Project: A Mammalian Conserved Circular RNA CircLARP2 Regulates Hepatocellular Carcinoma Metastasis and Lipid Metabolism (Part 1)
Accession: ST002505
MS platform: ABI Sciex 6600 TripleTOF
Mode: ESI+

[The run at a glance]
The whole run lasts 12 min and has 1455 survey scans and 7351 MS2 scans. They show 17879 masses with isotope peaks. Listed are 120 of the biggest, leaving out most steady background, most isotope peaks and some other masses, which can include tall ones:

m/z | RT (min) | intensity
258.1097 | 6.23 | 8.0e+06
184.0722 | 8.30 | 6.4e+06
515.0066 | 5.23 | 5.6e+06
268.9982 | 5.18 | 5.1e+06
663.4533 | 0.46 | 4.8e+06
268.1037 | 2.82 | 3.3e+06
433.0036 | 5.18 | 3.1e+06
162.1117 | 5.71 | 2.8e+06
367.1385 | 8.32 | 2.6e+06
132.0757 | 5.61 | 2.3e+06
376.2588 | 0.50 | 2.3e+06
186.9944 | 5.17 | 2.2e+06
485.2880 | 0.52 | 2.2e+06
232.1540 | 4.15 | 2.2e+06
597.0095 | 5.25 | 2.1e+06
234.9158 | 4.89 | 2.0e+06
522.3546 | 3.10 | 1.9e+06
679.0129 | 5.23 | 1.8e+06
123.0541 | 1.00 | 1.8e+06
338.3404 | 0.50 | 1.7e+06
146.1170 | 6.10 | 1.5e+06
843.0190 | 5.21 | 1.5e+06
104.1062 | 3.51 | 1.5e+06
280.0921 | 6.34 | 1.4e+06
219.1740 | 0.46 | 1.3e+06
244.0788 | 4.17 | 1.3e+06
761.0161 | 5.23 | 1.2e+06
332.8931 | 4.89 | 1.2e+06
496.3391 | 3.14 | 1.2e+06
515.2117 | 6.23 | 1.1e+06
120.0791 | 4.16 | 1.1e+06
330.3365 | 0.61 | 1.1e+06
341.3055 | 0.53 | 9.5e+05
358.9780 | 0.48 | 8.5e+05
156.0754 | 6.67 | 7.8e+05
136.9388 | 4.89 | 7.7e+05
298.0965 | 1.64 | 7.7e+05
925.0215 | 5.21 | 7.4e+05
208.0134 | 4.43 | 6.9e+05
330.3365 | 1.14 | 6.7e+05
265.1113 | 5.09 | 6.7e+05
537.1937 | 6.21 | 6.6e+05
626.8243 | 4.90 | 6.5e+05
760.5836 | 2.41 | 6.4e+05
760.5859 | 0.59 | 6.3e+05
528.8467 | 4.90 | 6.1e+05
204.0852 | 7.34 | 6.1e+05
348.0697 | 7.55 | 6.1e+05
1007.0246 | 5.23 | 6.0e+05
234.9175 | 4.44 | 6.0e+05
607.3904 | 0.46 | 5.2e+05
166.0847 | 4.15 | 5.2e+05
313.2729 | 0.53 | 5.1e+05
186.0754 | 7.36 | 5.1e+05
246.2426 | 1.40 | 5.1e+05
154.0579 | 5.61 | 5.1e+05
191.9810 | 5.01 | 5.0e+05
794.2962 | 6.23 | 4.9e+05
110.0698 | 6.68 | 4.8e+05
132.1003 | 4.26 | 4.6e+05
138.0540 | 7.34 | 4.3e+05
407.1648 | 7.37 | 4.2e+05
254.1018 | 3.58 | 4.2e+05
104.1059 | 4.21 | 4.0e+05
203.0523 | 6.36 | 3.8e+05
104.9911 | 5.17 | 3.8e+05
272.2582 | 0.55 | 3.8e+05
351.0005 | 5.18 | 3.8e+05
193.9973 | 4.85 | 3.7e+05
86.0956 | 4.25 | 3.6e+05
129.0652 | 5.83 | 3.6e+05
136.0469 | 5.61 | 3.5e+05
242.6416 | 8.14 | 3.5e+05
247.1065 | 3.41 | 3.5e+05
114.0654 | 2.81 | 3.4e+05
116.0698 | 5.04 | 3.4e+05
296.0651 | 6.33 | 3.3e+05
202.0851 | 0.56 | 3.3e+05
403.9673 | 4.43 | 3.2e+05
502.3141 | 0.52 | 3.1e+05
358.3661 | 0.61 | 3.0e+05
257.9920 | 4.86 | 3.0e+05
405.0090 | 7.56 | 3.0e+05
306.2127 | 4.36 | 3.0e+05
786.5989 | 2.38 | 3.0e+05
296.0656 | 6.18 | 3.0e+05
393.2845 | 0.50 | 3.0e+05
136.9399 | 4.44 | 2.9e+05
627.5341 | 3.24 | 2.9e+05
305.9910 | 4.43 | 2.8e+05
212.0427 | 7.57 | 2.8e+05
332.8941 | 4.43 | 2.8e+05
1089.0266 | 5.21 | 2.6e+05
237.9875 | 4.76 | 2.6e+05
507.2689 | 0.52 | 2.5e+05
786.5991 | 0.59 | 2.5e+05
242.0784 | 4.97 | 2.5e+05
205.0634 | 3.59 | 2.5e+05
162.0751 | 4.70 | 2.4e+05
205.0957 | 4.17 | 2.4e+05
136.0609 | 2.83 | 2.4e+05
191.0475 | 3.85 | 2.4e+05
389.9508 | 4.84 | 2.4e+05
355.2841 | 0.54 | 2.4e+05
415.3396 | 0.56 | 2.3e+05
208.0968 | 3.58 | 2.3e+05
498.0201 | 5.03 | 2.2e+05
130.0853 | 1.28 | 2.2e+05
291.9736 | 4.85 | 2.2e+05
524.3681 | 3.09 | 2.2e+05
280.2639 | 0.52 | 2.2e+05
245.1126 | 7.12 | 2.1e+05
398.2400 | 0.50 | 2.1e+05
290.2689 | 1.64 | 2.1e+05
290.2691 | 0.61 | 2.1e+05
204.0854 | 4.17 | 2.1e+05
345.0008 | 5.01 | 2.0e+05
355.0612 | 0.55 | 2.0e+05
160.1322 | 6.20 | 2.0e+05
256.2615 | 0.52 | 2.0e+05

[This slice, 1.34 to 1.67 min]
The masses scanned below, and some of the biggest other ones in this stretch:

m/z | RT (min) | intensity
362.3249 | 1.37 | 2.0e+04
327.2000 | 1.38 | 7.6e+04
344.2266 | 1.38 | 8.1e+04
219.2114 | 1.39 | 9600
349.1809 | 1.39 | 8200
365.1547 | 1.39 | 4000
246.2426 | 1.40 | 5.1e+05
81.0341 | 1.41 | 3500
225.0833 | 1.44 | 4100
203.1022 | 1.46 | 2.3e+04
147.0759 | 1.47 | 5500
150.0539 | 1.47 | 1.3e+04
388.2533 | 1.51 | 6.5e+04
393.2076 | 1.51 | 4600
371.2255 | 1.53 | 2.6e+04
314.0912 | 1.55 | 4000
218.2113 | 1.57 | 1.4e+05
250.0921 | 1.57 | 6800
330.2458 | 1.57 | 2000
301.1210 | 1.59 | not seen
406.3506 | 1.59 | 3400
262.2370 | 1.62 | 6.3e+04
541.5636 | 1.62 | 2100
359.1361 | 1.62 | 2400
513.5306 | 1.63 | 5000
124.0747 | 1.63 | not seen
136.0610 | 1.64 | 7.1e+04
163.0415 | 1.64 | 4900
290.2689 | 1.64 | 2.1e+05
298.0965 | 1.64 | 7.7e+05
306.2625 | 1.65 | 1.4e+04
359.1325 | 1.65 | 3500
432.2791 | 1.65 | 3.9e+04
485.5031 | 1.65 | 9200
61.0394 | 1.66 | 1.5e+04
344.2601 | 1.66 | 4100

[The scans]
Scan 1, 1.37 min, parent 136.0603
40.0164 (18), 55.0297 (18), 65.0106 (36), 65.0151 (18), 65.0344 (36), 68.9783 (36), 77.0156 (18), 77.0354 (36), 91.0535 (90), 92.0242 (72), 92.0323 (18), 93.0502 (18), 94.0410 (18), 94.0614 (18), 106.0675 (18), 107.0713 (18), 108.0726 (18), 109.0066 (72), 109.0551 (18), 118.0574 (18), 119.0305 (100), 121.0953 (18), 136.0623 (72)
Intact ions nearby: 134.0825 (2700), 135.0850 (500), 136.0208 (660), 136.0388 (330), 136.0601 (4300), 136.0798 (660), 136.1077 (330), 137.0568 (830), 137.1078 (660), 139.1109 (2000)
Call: Composition C5H6N5+; not identified further. A better scan would help confirm this. Much of the strong signal is not assigned to this ion.

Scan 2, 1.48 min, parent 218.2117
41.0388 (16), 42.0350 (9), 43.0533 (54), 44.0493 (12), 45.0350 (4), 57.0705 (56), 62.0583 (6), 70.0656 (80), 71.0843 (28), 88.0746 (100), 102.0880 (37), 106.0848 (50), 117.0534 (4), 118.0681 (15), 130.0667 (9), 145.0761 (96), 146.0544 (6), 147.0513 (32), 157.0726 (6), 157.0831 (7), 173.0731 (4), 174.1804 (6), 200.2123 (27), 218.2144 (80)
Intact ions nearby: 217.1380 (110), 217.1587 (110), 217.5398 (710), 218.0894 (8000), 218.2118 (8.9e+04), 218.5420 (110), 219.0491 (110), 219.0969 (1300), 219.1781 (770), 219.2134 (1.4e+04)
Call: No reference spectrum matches. No confident formula. By mass alone: 106.0848 C4H12NO2+, 88.0746 C4H10NO+, 71.0843 C5H11+, 57.0705 C4H9+, 44.0493 C2H6N+, 43.0533 C3H7+.

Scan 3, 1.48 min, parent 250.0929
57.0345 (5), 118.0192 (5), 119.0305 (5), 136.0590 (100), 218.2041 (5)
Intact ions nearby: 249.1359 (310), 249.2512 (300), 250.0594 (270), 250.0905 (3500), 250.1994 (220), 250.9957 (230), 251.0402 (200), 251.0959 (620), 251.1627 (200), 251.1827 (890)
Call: Composition C10H12N5O3+; not identified further. Confidence 1.00.
Assigned peaks:
  57.0345 C3H5O+

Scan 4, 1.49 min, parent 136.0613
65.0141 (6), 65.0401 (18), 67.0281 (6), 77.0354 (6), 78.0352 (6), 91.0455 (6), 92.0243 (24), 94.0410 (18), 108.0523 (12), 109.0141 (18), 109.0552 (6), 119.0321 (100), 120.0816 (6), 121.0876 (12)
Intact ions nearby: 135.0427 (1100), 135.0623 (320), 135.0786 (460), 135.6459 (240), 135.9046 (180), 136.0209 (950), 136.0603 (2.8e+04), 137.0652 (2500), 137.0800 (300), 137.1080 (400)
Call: Composition C5H6N5+; not identified further. A better scan would help confirm this.

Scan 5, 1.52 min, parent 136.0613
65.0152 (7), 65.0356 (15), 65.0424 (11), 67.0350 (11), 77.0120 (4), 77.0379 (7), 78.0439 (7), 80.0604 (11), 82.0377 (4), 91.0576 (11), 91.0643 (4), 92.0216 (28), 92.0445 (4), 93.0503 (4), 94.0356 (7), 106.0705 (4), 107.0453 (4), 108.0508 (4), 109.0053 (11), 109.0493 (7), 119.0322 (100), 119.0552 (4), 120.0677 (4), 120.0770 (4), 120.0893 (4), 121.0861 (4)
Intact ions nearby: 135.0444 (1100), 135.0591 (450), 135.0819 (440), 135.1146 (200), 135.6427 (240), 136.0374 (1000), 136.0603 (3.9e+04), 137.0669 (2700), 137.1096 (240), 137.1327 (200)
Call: Composition C5H6N5+; not identified further. A better scan would help confirm this.

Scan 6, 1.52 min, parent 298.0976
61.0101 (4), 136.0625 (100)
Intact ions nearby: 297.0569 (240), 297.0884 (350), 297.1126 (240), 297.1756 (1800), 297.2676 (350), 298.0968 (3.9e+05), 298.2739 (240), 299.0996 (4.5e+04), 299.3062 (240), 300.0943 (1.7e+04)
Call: Likely 5'-methylthioadenosine, CSCC1OC(n2cnc3c(N)ncnc32)C(O)C1O (C11H15N5O3S, [M+H]+). Confidence 0.79.
Candidates for C11H15N5O3S [M+H]+, with the chance of each:
  5'-methylthioadenosine, CSCC1OC(n2cnc3c(N)ncnc32)C(O)C1O: 79%
  not listed: 21%
Assigned peaks:
  61.0101 C2H5S+
  136.0625 C5H6N5+ protonated adenine

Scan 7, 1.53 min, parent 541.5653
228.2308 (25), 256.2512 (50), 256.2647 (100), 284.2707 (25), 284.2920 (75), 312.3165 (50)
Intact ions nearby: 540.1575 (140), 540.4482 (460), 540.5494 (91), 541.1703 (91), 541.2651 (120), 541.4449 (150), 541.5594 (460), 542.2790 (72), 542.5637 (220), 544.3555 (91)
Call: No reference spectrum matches. Formula candidates: C34H73N2O2+ 0.14.

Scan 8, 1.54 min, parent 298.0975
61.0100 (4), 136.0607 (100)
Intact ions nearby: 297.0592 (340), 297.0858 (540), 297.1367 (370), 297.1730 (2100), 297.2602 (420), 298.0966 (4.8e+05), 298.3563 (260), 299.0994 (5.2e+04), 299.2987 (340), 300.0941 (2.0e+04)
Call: Likely 5'-methylthioadenosine, CSCC1OC(n2cnc3c(N)ncnc32)C(O)C1O (C11H15N5O3S, [M+H]+). Confidence 0.79.
Candidates for C11H15N5O3S [M+H]+, with the chance of each:
  5'-methylthioadenosine, CSCC1OC(n2cnc3c(N)ncnc32)C(O)C1O: 79%
  not listed: 21%
Assigned peaks:
  136.0607 C5H6N5+ protonated adenine

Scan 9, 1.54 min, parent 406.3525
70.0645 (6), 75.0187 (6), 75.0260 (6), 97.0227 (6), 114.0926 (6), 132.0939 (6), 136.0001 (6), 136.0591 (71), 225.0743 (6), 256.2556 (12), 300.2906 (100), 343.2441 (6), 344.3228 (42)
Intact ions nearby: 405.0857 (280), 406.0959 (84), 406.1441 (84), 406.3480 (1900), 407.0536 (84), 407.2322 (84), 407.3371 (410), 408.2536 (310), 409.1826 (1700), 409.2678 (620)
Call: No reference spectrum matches. No confident formula. By mass alone: 114.0926 C6H12NO+, 70.0645 C4H8N+.

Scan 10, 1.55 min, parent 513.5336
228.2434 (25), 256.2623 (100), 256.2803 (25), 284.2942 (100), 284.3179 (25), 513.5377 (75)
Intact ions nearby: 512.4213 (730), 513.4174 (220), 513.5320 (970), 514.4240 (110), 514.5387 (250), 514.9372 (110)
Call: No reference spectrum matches. Formula candidates: C32H69N2O2+ 0.17.

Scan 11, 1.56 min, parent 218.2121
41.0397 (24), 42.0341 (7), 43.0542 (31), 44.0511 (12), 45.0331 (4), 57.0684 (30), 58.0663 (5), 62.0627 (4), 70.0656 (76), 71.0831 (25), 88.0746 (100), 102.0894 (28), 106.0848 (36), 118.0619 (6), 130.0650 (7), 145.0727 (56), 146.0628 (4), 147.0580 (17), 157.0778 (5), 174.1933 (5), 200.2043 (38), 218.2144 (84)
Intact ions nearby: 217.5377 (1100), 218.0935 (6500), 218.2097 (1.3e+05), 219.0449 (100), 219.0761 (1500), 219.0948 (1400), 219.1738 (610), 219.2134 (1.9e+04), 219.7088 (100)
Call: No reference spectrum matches. No confident formula. By mass alone: 106.0848 C4H12NO2+, 88.0746 C4H10NO+, 58.0663 C3H8N+, 43.0542 C3H7+.

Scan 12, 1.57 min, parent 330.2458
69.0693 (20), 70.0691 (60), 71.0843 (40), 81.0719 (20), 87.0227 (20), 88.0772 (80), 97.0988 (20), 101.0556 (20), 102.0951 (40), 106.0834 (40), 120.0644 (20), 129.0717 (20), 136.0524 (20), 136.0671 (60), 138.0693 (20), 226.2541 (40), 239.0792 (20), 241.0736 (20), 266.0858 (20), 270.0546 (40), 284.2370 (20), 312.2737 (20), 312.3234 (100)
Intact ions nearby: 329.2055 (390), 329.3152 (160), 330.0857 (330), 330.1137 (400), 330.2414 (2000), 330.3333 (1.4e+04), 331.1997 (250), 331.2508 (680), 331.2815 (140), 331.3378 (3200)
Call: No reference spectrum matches. No confident formula. By mass alone: 120.0644 C4H10NO3+, 71.0843 C5H11+, 69.0693 C5H9+.

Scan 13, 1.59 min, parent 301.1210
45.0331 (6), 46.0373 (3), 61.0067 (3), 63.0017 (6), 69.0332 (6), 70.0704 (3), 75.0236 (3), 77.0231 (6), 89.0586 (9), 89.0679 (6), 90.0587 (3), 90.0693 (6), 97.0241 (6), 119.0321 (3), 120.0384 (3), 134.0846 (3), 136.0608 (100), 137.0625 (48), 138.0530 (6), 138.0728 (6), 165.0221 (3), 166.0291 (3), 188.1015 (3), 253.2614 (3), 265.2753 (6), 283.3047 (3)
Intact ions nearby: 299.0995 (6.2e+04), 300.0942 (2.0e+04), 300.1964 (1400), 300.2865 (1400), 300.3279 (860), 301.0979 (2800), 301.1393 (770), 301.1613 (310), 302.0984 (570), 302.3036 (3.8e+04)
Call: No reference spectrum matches. No confident formula. By mass alone: 89.0586 C4H9O2+, 77.0231 C2H5O3+, 45.0331 C2H5O+.

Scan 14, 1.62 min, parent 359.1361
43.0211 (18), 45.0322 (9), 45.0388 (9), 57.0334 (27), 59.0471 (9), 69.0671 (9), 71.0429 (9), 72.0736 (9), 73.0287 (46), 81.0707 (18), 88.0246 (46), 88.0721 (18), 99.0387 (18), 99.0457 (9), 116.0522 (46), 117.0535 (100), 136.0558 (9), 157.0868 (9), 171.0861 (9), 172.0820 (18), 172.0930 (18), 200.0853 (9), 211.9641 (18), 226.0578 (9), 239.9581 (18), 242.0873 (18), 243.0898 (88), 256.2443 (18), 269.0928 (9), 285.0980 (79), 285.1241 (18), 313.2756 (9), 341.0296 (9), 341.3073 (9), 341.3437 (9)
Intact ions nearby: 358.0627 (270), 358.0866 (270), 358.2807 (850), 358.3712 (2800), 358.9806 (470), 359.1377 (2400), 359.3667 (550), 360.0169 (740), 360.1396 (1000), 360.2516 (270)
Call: Likely formula C17H18N4O5 ([M+H]+, ion C17H19N4O5+). A better scan would help confirm this. Confidence 0.71.
Candidates, with the chance of each:
  CC(=O)C(O)C(O)Cn1c2nc(=O)[nH]c(=O)c-2nc2cc(C)c(C)cc21 as [M+H]+: 12%
  Cc1cc2nc3c(=O)[nH]c(=O)nc-3n(CC3OCC(O)C3O)c2cc1C as [M+H]+: 11%
  Riboflavin, Cc1cc2nc3c(=O)[nH]c(=O)nc-3n(CC(O)C(O)C(O)CO)c2cc1C as [M+H-H2O]+: 4%
  Cc1cc2nc3c(=O)[nH]c(=O)nc-3n(CC(O)C3COCO3)c2cc1C as [M+H]+: 3%
  not listed: 70%
Assigned peaks:
  57.0334 C3H5O+
  73.0287 C3H5O2+
  81.0707 C6H9+
  117.0535 C5H9O3+
  157.0868 C8H13O3+
  171.0861 C6H11N4O2+
  269.0928 C15H13N2O3+ loss of C2H6N2O2
  285.0980 C14H13N4O3+ loss of C3H6O2
  285.1241 C16H17N2O3+ loss of CH2N2O2

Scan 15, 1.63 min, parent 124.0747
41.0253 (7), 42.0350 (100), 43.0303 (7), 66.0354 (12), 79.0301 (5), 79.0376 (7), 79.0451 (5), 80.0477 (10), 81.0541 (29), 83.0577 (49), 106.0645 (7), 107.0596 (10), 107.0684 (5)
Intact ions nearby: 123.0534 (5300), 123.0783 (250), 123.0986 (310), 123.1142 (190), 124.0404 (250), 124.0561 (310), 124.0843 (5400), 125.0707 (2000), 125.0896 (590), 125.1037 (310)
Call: Tentative composition C7H10NO+. The call may need more than this one scan. Confidence 0.53.
Candidates for C7H9NO [M+H]+, with the chance of each:
  4,6-dimethyl-1H-pyridin-2-one, Cc1cc(C)[nH]c(=O)c1: 8%
  2-Amino-4-methylphenol, Cc1ccc(O)c(N)c1: 3%
  2,6-dimethyl-1H-pyridin-4-one, Cc1cc(=O)cc(C)[nH]1: 3%
  not listed: 86%
Assigned peaks:
  42.0350 C2H4N+ loss of C5H6O
  106.0645 C7H8N+ loss of H2O

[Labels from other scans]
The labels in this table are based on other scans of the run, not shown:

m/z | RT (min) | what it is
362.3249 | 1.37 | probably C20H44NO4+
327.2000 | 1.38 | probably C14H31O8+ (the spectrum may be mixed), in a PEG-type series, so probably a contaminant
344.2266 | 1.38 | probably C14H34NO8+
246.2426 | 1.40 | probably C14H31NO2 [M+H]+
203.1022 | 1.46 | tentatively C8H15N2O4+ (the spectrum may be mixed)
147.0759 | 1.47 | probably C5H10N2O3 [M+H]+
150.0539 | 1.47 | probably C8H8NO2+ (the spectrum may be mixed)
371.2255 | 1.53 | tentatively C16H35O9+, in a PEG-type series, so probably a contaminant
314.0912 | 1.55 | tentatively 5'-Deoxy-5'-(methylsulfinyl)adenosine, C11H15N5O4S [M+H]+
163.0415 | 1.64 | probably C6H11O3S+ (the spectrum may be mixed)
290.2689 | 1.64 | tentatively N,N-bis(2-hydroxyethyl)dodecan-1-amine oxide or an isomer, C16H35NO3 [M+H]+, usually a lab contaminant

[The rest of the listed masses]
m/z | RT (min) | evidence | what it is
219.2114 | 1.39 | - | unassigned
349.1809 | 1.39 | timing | probably [M+Na]+ of the molecule that gives 344.2266 (C14H30O8)
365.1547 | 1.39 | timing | probably [M+K]+ of the molecule that gives 344.2266 (C14H30O8)
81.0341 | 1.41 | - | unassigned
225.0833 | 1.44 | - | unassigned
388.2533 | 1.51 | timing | probably [M+NH4]+ of the molecule that gives 371.2255 (tentatively C16H34O9), in a PEG-type series, so probably a contaminant
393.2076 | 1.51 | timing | probably [M+Na]+ of the molecule that gives 371.2255 (tentatively C16H34O9), in a PEG-type series, so probably a contaminant
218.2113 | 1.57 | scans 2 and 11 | unassigned
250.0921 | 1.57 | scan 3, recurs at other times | C10H12N5O3+ (perhaps background, or a peak's tail)
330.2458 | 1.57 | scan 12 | unassigned
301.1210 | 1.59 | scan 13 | unassigned
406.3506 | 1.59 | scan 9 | unassigned
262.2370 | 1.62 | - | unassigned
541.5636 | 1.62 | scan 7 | unassigned
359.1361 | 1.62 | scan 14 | probably C17H18N4O5 [M+H]+
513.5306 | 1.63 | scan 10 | unassigned
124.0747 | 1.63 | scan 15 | tentatively C7H10NO+ (not in the survey scan, so doubtful)
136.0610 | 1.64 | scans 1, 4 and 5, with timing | C5H6N5+, probably an in-source fragment of the molecule that gives 298.0965 (likely 5'-methylthioadenosine)
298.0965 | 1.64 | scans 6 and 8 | likely 5'-methylthioadenosine, C11H15N5O3S [M+H]+
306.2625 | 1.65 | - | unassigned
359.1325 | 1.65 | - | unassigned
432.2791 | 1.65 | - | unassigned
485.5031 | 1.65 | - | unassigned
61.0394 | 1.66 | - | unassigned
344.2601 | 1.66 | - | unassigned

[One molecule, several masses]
- At 1.38 min, 3 masses probably come from one molecule, C14H30O8: 344.2266 [M+NH4]+, 349.1809 [M+Na]+ and 365.1547 [M+K]+.
- At 1.53 min, 3 masses probably come from one molecule, C16H34O9, in a PEG-type series, so probably a contaminant: 371.2255 [M+H]+, 393.2076 [M+Na]+ and 388.2533 [M+NH4]+.
- At 1.64 min, 2 masses probably come from one molecule, likely 5'-methylthioadenosine (C11H15N5O3S): 298.0965 [M+H]+ and 136.0610 fragment.